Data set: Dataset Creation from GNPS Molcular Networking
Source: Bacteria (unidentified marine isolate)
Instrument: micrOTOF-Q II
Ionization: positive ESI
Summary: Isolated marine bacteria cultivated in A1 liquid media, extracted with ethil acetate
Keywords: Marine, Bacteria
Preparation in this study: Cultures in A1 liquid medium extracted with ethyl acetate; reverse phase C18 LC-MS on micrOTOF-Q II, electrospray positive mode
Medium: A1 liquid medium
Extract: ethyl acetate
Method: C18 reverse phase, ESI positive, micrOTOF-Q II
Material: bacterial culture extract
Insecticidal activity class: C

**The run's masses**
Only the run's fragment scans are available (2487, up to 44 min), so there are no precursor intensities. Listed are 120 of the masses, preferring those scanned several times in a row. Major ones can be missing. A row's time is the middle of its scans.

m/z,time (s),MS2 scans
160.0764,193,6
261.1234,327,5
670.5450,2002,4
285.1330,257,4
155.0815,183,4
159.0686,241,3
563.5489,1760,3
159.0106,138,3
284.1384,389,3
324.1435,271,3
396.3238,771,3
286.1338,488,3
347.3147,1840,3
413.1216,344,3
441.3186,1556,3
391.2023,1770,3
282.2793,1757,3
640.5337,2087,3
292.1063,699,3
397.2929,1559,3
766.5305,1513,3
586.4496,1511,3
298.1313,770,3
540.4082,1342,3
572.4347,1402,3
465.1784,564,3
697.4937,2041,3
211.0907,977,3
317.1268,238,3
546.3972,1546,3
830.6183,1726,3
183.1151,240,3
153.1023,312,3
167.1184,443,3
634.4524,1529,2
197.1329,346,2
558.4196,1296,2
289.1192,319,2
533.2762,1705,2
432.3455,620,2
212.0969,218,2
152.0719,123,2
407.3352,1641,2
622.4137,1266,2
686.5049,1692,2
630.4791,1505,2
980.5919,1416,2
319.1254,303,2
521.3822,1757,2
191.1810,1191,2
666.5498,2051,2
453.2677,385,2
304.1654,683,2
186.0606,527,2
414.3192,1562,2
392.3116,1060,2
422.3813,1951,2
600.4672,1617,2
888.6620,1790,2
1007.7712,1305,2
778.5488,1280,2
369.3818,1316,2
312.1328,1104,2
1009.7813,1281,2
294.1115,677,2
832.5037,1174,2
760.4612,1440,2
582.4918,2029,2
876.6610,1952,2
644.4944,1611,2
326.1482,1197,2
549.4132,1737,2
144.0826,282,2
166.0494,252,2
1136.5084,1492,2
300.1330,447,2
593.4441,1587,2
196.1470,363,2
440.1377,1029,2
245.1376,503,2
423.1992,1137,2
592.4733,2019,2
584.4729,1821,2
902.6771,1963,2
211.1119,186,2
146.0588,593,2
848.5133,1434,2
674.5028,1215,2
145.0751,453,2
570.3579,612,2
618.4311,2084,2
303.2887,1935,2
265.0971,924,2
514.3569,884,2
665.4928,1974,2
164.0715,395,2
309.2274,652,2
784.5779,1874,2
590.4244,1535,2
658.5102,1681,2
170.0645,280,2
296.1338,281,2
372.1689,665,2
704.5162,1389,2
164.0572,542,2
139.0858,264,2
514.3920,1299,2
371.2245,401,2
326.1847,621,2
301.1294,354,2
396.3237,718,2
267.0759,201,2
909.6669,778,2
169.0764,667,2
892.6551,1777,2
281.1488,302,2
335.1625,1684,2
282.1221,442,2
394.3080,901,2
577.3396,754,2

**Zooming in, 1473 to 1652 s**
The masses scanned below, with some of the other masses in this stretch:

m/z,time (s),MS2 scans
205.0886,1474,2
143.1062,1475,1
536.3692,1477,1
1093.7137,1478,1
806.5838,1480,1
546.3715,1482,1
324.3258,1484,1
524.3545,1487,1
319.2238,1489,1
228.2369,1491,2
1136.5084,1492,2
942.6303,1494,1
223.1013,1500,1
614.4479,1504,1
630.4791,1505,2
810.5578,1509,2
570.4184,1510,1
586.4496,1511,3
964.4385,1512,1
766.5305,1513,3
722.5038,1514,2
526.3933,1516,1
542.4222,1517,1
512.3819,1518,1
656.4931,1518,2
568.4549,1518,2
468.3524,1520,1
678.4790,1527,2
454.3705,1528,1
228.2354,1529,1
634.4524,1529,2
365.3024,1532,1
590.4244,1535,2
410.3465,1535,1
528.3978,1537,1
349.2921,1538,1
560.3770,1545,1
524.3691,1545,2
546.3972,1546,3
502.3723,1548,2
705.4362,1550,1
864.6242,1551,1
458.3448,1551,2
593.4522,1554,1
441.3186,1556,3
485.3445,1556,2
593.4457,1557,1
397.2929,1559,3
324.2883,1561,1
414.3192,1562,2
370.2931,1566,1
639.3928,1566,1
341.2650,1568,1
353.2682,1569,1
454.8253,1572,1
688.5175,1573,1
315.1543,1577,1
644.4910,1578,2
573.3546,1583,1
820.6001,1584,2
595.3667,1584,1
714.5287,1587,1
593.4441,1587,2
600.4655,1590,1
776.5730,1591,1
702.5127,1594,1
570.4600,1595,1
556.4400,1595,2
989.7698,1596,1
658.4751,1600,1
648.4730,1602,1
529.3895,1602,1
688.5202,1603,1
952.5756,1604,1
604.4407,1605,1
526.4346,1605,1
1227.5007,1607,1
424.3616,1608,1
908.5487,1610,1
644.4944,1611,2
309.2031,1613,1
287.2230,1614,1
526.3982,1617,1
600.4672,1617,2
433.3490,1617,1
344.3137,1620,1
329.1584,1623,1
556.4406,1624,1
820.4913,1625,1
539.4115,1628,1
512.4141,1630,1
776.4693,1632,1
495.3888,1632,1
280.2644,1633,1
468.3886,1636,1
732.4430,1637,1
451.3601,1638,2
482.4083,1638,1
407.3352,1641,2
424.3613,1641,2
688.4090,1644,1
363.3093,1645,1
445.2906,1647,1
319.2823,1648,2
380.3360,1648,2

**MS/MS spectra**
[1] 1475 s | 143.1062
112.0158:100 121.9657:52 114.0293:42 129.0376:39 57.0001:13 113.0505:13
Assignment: Best ion formula, uncertain: C8H15O2+. Much of the strong signal is not assigned to this ion.

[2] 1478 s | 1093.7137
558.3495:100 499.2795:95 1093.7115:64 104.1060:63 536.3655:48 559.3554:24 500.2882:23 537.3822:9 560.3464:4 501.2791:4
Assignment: Composition C54H108N2NaO14P2+; not identified further. Likely class: Glycerophospholipids. This ion alone may not settle the call.
Fragment ions:
- 104.1060 = C5H14NO+
- 1093.7115 = precursor

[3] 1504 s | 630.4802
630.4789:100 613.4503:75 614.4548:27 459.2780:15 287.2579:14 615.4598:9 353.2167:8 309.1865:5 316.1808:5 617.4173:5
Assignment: Ion C31H68NO11+, likely [M+NH4]+ of C31H64O11; structure open.
Candidates for C31H64O11 [M+NH4]+, with the chance of each:
- CCCCCCCCCCCOCCOCCOCCOCCOCCOCCOCCOCCOCCOCCO (0.51)
- not listed (0.49)
Fragment ions:
- 287.2579 = C17H35O3+
- 459.2780 = C20H43O11+
- 613.4503 = C31H65O11+ loss of NH3
- 630.4789 = precursor

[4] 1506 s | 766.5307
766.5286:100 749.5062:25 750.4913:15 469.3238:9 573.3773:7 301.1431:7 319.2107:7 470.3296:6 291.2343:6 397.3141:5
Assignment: Best ion formula, uncertain: C39H76NO13+. This scan alone may not settle the call.
Fragment ions:
- 301.1431 = C18H21O4+
- 319.2107 = C16H31O6+
- 470.3296 = C22H48NO9+
- 573.3773 = C27H57O12+
- 749.5062 = C39H73O13+ loss of NH3
- 750.4913 = C38H72NO13+ loss of CH4
- 766.5286 = precursor

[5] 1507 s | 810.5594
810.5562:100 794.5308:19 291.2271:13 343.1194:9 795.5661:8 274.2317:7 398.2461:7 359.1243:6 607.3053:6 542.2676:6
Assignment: Best ion formula, uncertain: C41H80NO14+. This scan alone may not settle the call.
Fragment ions:
- 291.2271 = C19H31O2+
- 359.1243 = C23H19O4+
- 398.2461 = C28H32NO+
- 794.5308 = C40H76NO14+ loss of CH4
- 810.5562 = precursor

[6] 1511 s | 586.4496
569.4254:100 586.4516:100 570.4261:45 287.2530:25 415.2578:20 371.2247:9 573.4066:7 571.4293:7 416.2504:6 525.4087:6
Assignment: Ion C29H64NO10+, likely [M+NH4]+ of C29H60O10; structure open. Likely class: Organooxygen compounds. This scan alone may not settle the call.
Candidates for C29H60O10 [M+NH4]+, with the chance of each:
- CCCCCCCCCCCOCCOCCOCCOCCOCCOCCOCCOCCOCCO (0.35)
- not listed (0.65)
Fragment ions:
- 371.2247 = C16H35O9+
- 416.2504 = C17H38NO10+
- 569.4254 = C29H61O10+ loss of NH3
- 586.4516 = precursor

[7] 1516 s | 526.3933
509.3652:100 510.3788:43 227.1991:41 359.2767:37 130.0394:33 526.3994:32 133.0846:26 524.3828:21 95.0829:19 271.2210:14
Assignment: Tentative formulas, best first: C30H53N3NaO3+, score 0.13. Mass differences fit NH3 to 509.3652.

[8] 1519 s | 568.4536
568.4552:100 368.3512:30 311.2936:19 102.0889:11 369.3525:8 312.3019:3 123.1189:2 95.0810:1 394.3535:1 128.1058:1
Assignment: Ion C33H62NO6+, likely [M+H]+ of C33H61NO6; structure open.
Candidates for C33H61NO6 [M+H]+, with the chance of each:
- CCCCCCCCCCCCCCCCCC(=O)OCCN1C(C)(C)CC(OC(=O)CCC(=O)O)CC1(C)C (in silico) (0.22)
- not listed (0.78)
Fragment ions:
- 102.0889 = C5H12NO+
- 311.2936 = C20H39O2+
- 368.3512 = C23H46NO2+
- 568.4552 = precursor

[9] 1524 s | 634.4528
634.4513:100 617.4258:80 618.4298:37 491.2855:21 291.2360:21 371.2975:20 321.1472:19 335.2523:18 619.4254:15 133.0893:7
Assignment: Composition C33H64NO10+; not identified further.
Fragment ions:
- 321.1472 = C21H21O3+
- 491.2855 = C24H43O10+
- 617.4258 = C33H61O10+ loss of NH3
- 634.4513 = precursor

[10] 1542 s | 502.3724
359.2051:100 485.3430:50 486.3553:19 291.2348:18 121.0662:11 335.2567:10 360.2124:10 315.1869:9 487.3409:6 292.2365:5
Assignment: Ion C27H52NO7+, likely [M+NH4]+ of C27H48O7; structure open.
Candidates for C27H48O7 [M+NH4]+, with the chance of each:
- CCCCCCC(C)(C)c1ccc(OCCOCCOCCOCCOCCOCCO)cc1 (0.16)
- CCCCCCCCCc1ccc(OCCOCCOCCOCCOCCOCCO)cc1 (0.04)
- not listed (0.80)
Fragment ions:
- 359.2051 = C18H31O7+
- 485.3430 = C27H49O7+ loss of NH3

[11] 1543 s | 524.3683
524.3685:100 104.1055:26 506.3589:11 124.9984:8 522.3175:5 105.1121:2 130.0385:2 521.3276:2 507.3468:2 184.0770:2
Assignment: Composition C26H55NO7P+; not identified further. Likely class: Glycerophospholipids.
Fragment ions:
- 104.1055 = C5H14NO+
- 124.9984 = C2H6O4P+
- 184.0770 = C12H10NO+
- 506.3589 = C26H53NO6P+ loss of H2O
- 507.3468 = C26H52O7P+ loss of NH3
- 524.3685 = precursor

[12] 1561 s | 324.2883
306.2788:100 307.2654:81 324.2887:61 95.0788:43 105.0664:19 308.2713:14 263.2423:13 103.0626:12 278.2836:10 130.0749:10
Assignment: Best ion formula, uncertain: C20H38NO2+.

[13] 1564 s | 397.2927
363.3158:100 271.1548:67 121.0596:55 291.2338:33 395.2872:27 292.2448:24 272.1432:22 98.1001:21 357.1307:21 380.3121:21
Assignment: Best ion formula, uncertain: C23H41O5+. This ion alone may not settle the call. Much of the strong signal is not assigned to this ion.

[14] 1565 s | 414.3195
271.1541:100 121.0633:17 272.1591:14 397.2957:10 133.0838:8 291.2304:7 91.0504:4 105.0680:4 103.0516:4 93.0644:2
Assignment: [M+NH4]+ of C23H40O5; a weak lead is CCCCCCC(C)(C)c1ccc(OCCOCCOCCOCCO)cc1 or something close to it.
Candidates for C23H40O5 [M+NH4]+, with the chance of each:
- CCCCCCC(C)(C)c1ccc(OCCOCCOCCOCCO)cc1 (0.41)
- not listed (0.59)
Fragment ions:
- 121.0633 = C8H9O+
- 271.1541 = C14H23O5+
- 397.2957 = C23H41O5+ loss of NH3

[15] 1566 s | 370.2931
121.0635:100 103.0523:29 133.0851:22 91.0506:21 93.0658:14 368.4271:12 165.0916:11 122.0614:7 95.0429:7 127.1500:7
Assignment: Ion C21H40NO4+, likely [M+NH4]+ of C21H36O4; structure open.
Candidates for C21H36O4 [M+NH4]+, with the chance of each:
- CCCCCCC(C)(C)c1ccc(OCCOCCOCCO)cc1 (0.16)
- not listed (0.84)
Fragment ions:
- 103.0523 = C8H7+
- 121.0635 = C8H9O+
- 165.0916 = C10H13O2+

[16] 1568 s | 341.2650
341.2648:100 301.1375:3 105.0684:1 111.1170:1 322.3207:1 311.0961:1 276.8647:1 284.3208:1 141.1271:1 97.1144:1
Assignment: By mass alone: 111.1170 C8H15+.

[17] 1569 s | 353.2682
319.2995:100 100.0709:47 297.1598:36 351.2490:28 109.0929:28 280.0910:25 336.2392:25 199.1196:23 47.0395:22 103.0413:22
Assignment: Best ion formula, uncertain: C21H37O4+. This ion alone may not settle the call. Much of the strong signal is not assigned to this ion.

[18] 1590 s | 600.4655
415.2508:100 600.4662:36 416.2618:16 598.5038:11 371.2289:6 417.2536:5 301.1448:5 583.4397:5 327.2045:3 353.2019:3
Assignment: [M+NH4]+ of C30H62O10; a weak lead is Polidocanol, CCCCCCCCCCCCOCCOCCOCCOCCOCCOCCOCCOCCOCCO or something close to it. Likely class: Organooxygen compounds.
Candidates for C30H62O10 [M+NH4]+, with the chance of each:
- Polidocanol, CCCCCCCCCCCCOCCOCCOCCOCCOCCOCCOCCOCCOCCO (0.28)
- CCCCCCCCCCC(C)OCCOCCOCCOCCOCCOCCOCCOCCOCCO (in silico) (0.06)
- not listed (0.66)
Fragment ions:
- 371.2289 = C16H35O9+
- 415.2508 = C18H39O10+
- 583.4397 = C30H63O10+ loss of NH3
- 600.4662 = precursor

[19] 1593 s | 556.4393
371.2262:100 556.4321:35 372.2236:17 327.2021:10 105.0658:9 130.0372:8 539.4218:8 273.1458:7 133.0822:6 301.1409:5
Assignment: Best ion formula, uncertain: C28H62NO9+.
Candidates for C28H58O9 [M+NH4]+, with the chance of each:
- Octaethylene glycol monododecyl ether, CCCCCCCCCCCCOCCOCCOCCOCCOCCOCCOCCOCCO (0.47)
- not listed (0.53)
Fragment ions:
- 327.2021 = C14H31O8+
- 371.2262 = C16H35O9+
- 372.2236 = C15H34NO9+

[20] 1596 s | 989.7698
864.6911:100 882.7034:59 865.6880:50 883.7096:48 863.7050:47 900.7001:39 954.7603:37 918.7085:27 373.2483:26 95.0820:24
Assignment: Unassigned.

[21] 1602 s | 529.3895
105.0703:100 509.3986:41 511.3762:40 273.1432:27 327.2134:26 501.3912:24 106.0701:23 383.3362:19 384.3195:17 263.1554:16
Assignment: Mass differences fit H2O to 511.3762, CO to 501.3912.

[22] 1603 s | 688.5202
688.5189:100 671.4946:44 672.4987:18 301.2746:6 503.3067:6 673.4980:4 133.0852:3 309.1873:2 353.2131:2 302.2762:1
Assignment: Ion C34H74NO12+, likely [M+NH4]+ of C34H70O12; structure open.
Candidates for C34H70O12 [M+NH4]+, with the chance of each:
- CCCCCCCCCCCCOCCOCCOCCOCCOCCOCCOCCOCCOCCOCCOCCO (0.49)
- not listed (0.51)
Fragment ions:
- 133.0852 = C6H13O3+
- 309.1873 = C14H29O7+
- 503.3067 = C22H47O12+
- 671.4946 = C34H71O12+ loss of NH3
- 688.5189 = precursor

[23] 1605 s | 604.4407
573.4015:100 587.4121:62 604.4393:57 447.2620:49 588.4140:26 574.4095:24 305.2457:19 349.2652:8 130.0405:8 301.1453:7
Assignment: Best ion formula, uncertain: C32H62NO9+. This scan alone may not settle the call.
Fragment ions:
- 305.2457 = C20H33O2+
- 447.2620 = C22H39O9+
- 573.4015 = C31H57O9+ loss of CH5N
- 587.4121 = C32H59O9+ loss of NH3
- 604.4393 = precursor

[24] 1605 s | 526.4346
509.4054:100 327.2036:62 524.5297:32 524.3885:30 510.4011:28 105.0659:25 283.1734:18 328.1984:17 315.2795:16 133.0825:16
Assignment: Mass differences fit NH3 to 509.4054.

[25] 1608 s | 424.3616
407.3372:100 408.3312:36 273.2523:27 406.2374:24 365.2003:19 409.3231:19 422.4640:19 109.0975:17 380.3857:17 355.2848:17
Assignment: No annotation.

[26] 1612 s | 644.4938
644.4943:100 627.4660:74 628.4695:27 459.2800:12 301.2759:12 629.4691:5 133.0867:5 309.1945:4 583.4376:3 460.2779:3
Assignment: Ion C32H70NO11+, likely [M+NH4]+ of C32H66O11; structure open.
Candidates for C32H66O11 [M+NH4]+, with the chance of each:
- CCCCCCCCCCCCOCCOCCOCCOCCOCCOCCOCCOCCOCCOCCO (0.49)
- not listed (0.51)
Fragment ions:
- 133.0867 = C6H13O3+
- 459.2800 = C20H43O11+
- 460.2779 = C19H42NO11+
- 583.4376 = C30H63O10+ loss of C2H7NO
- 627.4660 = C32H67O11+ loss of NH3
- 644.4943 = precursor

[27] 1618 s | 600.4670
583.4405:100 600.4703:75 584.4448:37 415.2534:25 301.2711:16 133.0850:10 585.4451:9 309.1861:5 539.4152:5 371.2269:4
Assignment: [M+NH4]+ of C30H62O10; a weak lead is Polidocanol, CCCCCCCCCCCCOCCOCCOCCOCCOCCOCCOCCOCCOCCO or something close to it.
Fragment ions:
- 133.0850 = C6H13O3+
- 301.2711 = C18H37O3+
- 371.2269 = C16H35O9+
- 415.2534 = C18H39O10+
- 539.4152 = C28H59O9+ loss of C2H7NO
- 583.4405 = C30H63O10+ loss of NH3
- 600.4703 = precursor

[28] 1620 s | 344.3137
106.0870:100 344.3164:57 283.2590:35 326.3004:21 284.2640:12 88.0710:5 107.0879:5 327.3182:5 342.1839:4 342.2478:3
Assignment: Tentative formulas, best first: C20H42NO3+, score 0.88. If right, neutral C20H41NO3, [M+H]+. If C20H42NO3+: assigned product ions: 326.3004 C20H40NO2+, 283.2590 C18H35O2+, 106.0870 C4H12NO2+. Mass differences fit H2O to 326.3004.

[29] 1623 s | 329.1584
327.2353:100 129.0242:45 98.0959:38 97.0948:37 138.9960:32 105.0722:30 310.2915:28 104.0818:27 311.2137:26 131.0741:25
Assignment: By mass alone: 104.0818 C3H10N3O+, 98.0959 C6H12N+.

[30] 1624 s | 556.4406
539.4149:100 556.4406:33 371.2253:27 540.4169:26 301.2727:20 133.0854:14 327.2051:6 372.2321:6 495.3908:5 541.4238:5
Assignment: [M+NH4]+ of C28H58O9; a weak lead is Octaethylene glycol monododecyl ether, CCCCCCCCCCCCOCCOCCOCCOCCOCCOCCOCCOCCO or something close to it. Likely class: Organooxygen compounds.
Fragment ions:
- 133.0854 = C6H13O3+
- 301.2727 = C18H37O3+
- 371.2253 = C16H35O9+
- 495.3908 = C26H55O8+ loss of C2H7NO
- 539.4149 = C28H59O9+ loss of NH3
- 556.4406 = precursor

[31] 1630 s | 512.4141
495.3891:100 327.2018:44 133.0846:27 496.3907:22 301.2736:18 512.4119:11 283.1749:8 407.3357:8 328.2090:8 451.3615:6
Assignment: [M+NH4]+ of C26H54O8; a weak lead is Dodecylheptaglycol, CCCCCCCCCCCCOCCOCCOCCOCCOCCOCCOCCO or something close to it. Likely class: Organooxygen compounds.
Fragment ions:
- 133.0846 = C6H13O3+
- 283.1749 = C12H27O7+
- 327.2018 = C14H31O8+
- 407.3357 = C22H47O6+
- 451.3615 = C24H51O7+ loss of C2H7NO
- 495.3891 = C26H55O8+ loss of NH3
- 512.4119 = precursor

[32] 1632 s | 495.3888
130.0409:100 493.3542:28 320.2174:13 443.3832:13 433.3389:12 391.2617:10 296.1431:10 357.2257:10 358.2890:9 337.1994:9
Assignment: Elutes with scan 31, and together they fit one molecule, C26H54O8, as [M+NH4]+ there and [M+H]+ here. So this ion is probably C26H55O8+.
Candidates for C26H54O8 [M+H]+, with the chance of each:
- Dodecylheptaglycol, CCCCCCCCCCCCOCCOCCOCCOCCOCCOCCOCCO (0.24)
- CCCCCCCCCCCCC(O)COCCOCCOCCOCCOCCOCCO (0.03)
- CCCCCCCC(CCCC)OCCOCCOCCOCCOCCOCCOCCO (0.03)
- not listed (0.70)

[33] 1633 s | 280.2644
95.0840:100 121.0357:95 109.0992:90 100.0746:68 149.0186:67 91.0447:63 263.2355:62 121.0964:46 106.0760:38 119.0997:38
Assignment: Best ion formula, uncertain: C18H34NO+. Much of the strong signal is not assigned to this ion.

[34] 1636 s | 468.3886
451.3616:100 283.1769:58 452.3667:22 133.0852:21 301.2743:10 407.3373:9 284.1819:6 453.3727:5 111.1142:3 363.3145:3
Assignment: [M+NH4]+ of C24H50O7; a weak lead is Hexaethylene glycol monododecyl ether, CCCCCCCCCCCCOCCOCCOCCOCCOCCOCCO or something close to it. Likely class: Organooxygen compounds.
Fragment ions:
- 283.1769 = C12H27O7+
- 407.3373 = C22H47O6+ loss of C2H7NO
- 451.3616 = C24H51O7+ loss of NH3

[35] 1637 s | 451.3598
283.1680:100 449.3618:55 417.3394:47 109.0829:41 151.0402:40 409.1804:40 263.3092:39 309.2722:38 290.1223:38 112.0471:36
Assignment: Elutes with scan 34, and the two masses fit one molecule, C24H50O7, as [M+NH4]+ there and [M+H]+ here. The ion is then C24H51O7+.

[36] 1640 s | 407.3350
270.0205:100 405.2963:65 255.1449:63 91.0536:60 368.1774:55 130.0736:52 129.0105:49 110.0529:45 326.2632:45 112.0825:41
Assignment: Best ion formula, uncertain: C22H47O6+. This ion alone may not settle the call. Much of the strong signal is not assigned to this ion.

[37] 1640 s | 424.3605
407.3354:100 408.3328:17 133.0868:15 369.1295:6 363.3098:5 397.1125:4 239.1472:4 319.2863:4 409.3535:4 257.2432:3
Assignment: [M+NH4]+ of C22H46O6; a weak lead is Laureth-5, CCCCCCCCCCCCOCCOCCOCCOCCOCCO or something close to it. Likely class: Organooxygen compounds.
Fragment ions:
- 239.1472 = C10H23O6+
- 363.3098 = C20H43O5+ loss of C2H7NO
- 407.3354 = C22H47O6+ loss of NH3
- 408.3328 = C21H46NO6+ loss of CH4

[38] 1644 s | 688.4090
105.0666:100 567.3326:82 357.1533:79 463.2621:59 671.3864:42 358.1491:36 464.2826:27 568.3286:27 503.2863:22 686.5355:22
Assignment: Tentative formulas, best first: C44H54N3O4+, score 0.09.

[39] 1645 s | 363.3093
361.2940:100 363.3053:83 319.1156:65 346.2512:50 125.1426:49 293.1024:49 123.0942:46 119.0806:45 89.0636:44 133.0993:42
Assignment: Composition C20H43O5+; not identified further. This ion alone may not settle the call. Much of the strong signal is not assigned to this ion.

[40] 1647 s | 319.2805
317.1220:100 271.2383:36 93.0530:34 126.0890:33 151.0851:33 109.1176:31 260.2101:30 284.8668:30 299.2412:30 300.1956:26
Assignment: Best ion formula, uncertain: C18H39O4+. This scan alone may not settle the call. Much of the strong signal is not assigned to this ion.

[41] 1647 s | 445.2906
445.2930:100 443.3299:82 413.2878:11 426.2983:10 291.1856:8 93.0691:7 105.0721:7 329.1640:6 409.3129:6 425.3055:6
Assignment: Best ion formula, uncertain: C22H46KO6+. This ion alone may not settle the call.

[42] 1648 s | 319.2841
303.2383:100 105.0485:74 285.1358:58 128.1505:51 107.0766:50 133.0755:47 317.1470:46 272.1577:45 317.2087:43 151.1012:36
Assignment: Best ion formula, uncertain: C18H39O4+. This scan alone may not settle the call. Much of the strong signal is not assigned to this ion.

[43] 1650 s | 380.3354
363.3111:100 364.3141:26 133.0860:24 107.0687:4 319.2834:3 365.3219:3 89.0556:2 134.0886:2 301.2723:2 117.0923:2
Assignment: [M+NH4]+ of C20H42O5; probably 3,6,9,12-Tetraoxatetracosan-1-ol, CCCCCCCCCCCCOCCOCCOCCOCCO or a near isomer. Likely class: Organooxygen compounds.
Fragment ions:
- 363.3111 = C20H43O5+ loss of NH3

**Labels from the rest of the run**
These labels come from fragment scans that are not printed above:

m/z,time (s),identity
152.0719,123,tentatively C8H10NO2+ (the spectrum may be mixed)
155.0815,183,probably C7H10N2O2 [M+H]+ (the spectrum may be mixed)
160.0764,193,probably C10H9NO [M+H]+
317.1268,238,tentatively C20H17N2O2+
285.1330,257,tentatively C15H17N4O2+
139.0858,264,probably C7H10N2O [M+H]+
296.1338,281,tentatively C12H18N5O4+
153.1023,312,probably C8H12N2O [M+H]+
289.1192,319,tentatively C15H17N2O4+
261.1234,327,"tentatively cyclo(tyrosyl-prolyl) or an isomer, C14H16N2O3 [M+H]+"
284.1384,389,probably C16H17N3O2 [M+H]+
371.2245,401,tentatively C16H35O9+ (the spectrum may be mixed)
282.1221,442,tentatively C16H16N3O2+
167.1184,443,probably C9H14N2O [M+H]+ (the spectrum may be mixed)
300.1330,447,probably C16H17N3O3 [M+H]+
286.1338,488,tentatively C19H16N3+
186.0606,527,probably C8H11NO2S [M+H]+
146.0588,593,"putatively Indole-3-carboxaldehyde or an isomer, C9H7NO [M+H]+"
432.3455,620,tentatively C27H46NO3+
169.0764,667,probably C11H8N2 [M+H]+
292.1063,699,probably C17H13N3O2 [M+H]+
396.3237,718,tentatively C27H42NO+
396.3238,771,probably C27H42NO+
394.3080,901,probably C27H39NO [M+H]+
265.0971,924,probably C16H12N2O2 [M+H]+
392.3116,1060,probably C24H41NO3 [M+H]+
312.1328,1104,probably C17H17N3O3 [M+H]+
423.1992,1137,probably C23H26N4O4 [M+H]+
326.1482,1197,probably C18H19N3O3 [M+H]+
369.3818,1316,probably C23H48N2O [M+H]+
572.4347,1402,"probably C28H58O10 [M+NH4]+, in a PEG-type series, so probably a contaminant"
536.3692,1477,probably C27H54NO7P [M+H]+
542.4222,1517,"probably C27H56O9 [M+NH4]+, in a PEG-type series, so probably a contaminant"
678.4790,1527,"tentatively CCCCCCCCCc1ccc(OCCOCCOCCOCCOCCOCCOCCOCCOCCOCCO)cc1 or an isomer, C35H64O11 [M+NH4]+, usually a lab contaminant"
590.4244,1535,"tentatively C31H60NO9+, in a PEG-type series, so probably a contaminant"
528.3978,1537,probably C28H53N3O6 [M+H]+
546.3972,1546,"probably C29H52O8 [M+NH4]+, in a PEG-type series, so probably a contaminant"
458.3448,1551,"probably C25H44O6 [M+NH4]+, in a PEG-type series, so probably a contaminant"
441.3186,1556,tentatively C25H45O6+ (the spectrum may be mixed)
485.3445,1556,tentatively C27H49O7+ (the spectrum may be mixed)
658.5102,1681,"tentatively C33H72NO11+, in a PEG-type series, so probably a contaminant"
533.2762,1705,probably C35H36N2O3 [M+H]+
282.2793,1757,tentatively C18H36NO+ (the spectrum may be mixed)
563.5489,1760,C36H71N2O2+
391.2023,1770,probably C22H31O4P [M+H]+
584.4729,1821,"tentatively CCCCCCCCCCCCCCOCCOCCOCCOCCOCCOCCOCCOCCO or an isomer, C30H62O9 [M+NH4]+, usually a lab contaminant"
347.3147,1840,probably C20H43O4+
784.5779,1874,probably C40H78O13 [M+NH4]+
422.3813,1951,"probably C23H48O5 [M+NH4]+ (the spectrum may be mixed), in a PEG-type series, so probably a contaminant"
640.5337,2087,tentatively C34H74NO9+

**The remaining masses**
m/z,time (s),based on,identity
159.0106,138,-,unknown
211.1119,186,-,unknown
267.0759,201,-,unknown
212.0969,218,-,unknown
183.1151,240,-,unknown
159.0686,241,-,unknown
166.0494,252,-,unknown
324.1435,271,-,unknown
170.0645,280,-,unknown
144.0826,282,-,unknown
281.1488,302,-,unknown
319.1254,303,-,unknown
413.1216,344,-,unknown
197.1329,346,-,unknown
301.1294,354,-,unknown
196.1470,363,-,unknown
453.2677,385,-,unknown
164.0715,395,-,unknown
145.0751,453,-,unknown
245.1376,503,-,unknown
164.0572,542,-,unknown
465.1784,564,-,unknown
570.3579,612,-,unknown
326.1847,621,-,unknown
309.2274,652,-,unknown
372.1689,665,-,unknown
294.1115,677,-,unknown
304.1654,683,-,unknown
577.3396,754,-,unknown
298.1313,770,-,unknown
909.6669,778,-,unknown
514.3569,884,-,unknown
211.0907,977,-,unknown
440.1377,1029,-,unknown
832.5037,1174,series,"probably an ethoxylated polymer, one of a series with steps of C2H4O"
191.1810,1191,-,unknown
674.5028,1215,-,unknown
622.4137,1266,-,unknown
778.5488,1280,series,"probably an ethoxylated polymer, one of a series with steps of C2H4O"
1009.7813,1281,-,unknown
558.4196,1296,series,"probably an ethoxylated polymer, one of a series with steps of C2H4O"
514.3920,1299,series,"probably an ethoxylated polymer, one of a series with steps of C2H4O"
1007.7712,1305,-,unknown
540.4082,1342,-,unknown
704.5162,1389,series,"probably an ethoxylated polymer, one of a series with steps of C2H4O"
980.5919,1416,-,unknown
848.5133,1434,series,"probably an ethoxylated polymer, one of a series with steps of C2H4O"
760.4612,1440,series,"probably an ethoxylated polymer, one of a series with steps of C2H4O"
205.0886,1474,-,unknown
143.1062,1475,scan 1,tentatively C8H15O2+ (the spectrum may be mixed)
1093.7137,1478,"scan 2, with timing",probably [2M+Na]+ of the molecule that gives 536.3692 (C27H54NO7P)
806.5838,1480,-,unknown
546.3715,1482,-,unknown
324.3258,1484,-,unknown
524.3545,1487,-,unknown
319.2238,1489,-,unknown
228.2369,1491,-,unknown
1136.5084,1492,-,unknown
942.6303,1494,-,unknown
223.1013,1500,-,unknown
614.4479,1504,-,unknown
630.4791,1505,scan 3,"probably C31H64O11 [M+NH4]+, in a PEG-type series, so probably a contaminant"
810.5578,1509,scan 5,"tentatively C41H80NO14+, in a PEG-type series, so probably a contaminant"
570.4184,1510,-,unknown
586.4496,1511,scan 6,"probably C29H60O10 [M+NH4]+, in a PEG-type series, so probably a contaminant"
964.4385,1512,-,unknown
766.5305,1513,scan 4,"tentatively C39H76NO13+, in a PEG-type series, so probably a contaminant"
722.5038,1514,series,"probably an ethoxylated polymer, one of a series with steps of C2H4O"
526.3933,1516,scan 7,unknown
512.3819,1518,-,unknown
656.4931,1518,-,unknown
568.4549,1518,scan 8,probably C33H61NO6 [M+H]+
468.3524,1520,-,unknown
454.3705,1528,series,"probably an ethoxylated polymer, one of a series with steps of C2H4O"
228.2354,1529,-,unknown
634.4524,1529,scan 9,"C33H64NO10+, in a PEG-type series, so probably a contaminant"
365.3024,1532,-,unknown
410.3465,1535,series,"probably an ethoxylated polymer, one of a series with steps of C2H4O"
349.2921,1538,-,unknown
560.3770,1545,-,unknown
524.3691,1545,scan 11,C26H55NO7P+
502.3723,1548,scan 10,"probably C27H48O7 [M+NH4]+, in a PEG-type series, so probably a contaminant"
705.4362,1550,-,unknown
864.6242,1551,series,"probably an ethoxylated polymer, one of a series with steps of C2H4O"
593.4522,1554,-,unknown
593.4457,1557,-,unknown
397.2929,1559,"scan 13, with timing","probably [M+H]+ of the molecule that gives 414.3192 (tentatively CCCCCCC(C)(C)c1ccc(OCCOCCOCCOCCO)cc1 or an isomer), usually a lab contaminant"
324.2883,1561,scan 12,tentatively C20H38NO2+
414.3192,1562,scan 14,"tentatively CCCCCCC(C)(C)c1ccc(OCCOCCOCCOCCO)cc1 or an isomer, C23H40O5 [M+NH4]+, usually a lab contaminant"
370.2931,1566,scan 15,probably C21H36O4 [M+NH4]+
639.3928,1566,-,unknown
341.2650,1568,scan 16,unknown
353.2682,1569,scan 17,tentatively C21H37O4+ (the spectrum may be mixed)
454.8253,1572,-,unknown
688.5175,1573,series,"probably an ethoxylated polymer, one of a series with steps of C2H4O"
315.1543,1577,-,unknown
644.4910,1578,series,"probably an ethoxylated polymer, one of a series with steps of C2H4O"
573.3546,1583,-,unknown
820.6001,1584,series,"probably an ethoxylated polymer, one of a series with steps of C2H4O"
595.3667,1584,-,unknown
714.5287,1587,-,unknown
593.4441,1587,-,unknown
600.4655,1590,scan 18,"tentatively Polidocanol or an isomer, C30H62O10 [M+NH4]+, usually a lab contaminant"
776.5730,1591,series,"probably an ethoxylated polymer, one of a series with steps of C2H4O"
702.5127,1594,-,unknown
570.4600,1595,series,"probably an ethoxylated polymer, one of a series with steps of C2H4O"
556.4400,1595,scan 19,"tentatively C28H62NO9+, in a PEG-type series, so probably a contaminant"
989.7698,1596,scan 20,unknown
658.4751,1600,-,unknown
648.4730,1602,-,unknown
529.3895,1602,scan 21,unknown
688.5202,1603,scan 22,"probably C34H70O12 [M+NH4]+, in a PEG-type series, so probably a contaminant"
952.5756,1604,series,"probably an ethoxylated polymer, one of a series with steps of C2H4O"
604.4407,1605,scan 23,tentatively C32H62NO9+
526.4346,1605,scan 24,unknown
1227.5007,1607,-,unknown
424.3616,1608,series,"probably an ethoxylated polymer, one of a series with steps of C2H4O"
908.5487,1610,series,"probably an ethoxylated polymer, one of a series with steps of C2H4O"
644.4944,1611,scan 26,"probably C32H66O11 [M+NH4]+, in a PEG-type series, so probably a contaminant"
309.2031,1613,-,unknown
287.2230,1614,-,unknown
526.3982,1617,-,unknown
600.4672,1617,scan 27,"tentatively Polidocanol or an isomer, C30H62O10 [M+NH4]+, usually a lab contaminant"
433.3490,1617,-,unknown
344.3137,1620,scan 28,unknown
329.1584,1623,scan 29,unknown
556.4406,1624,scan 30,"tentatively Octaethylene glycol monododecyl ether or an isomer, C28H58O9 [M+NH4]+, usually a lab contaminant"
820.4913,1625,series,"probably an ethoxylated polymer, one of a series with steps of C2H4O"
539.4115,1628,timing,"probably [M+H]+ of the molecule that gives 556.4406 (tentatively Octaethylene glycol monododecyl ether or an isomer), usually a lab contaminant"
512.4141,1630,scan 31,"tentatively Dodecylheptaglycol or an isomer, C26H54O8 [M+NH4]+, usually a lab contaminant"
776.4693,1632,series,"probably an ethoxylated polymer, one of a series with steps of C2H4O"
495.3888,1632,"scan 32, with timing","probably [M+H]+ of the molecule that gives 512.4141 (tentatively Dodecylheptaglycol or an isomer), usually a lab contaminant"
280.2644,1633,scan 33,tentatively C18H34NO+ (the spectrum may be mixed)
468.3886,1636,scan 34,"tentatively Hexaethylene glycol monododecyl ether or an isomer, C24H50O7 [M+NH4]+, usually a lab contaminant"
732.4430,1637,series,"probably an ethoxylated polymer, one of a series with steps of C2H4O"
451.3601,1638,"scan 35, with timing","probably [M+H]+ of the molecule that gives 468.3886 (tentatively Hexaethylene glycol monododecyl ether or an isomer), usually a lab contaminant"
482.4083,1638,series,"probably an ethoxylated polymer, one of a series with steps of C2H4O"
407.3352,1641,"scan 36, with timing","probably [M+H]+ of the molecule that gives 424.3613 (tentatively Laureth-5 or an isomer), usually a lab contaminant"
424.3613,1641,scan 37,"tentatively Laureth-5 or an isomer, C22H46O6 [M+NH4]+, usually a lab contaminant"
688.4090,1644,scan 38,unknown
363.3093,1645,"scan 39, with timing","probably [M+H]+ of the molecule that gives 380.3360 (likely 3,6,9,12-Tetraoxatetracosan-1-ol or an isomer), usually a lab contaminant"
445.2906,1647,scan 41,tentatively C22H46KO6+
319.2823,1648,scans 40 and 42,"tentatively C18H39O4+ (the spectrum may be mixed), in a PEG-type series, so probably a contaminant"
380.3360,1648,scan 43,"likely 3,6,9,12-Tetraoxatetracosan-1-ol or an isomer, C20H42O5 [M+NH4]+, usually a lab contaminant"
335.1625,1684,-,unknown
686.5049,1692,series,"probably an ethoxylated polymer, one of a series with steps of C2H4O"
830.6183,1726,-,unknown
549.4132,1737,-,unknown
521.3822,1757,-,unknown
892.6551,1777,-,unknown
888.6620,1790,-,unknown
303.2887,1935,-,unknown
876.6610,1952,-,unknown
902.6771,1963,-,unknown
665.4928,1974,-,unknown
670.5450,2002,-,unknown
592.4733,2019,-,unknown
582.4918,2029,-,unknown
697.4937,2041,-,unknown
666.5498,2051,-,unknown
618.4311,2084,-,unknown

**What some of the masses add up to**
- At 1477 s, 2 masses probably come from one molecule, C27H54NO7P: 536.3692 [M+H]+ and 1093.7137 [2M+Na]+.
- At 1562 s, 2 masses probably come from one molecule, tentatively CCCCCCC(C)(C)c1ccc(OCCOCCOCCOCCO)cc1 or an isomer (C23H40O5), usually a lab contaminant: 414.3192 [M+NH4]+ and 397.2929 [M+H]+.
- At 1624 s, 2 masses probably come from one molecule, tentatively Octaethylene glycol monododecyl ether or an isomer (C28H58O9), usually a lab contaminant: 556.4406 [M+NH4]+ and 539.4115 [M+H]+.
- At 1630 s, 2 masses probably come from one molecule, tentatively Dodecylheptaglycol or an isomer (C26H54O8), usually a lab contaminant: 512.4141 [M+NH4]+ and 495.3888 [M+H]+.
- At 1636 s, 2 masses probably come from one molecule, tentatively Hexaethylene glycol monododecyl ether or an isomer (C24H50O7), usually a lab contaminant: 468.3886 [M+NH4]+ and 451.3601 [M+H]+.
- At 1641 s, 2 masses probably come from one molecule, tentatively Laureth-5 or an isomer (C22H46O6), usually a lab contaminant: 424.3613 [M+NH4]+ and 407.3352 [M+H]+.
- At 1648 s, 2 masses probably come from one molecule, likely 3,6,9,12-Tetraoxatetracosan-1-ol or an isomer (C20H42O5), usually a lab contaminant: 380.3360 [M+NH4]+ and 363.3093 [M+H]+.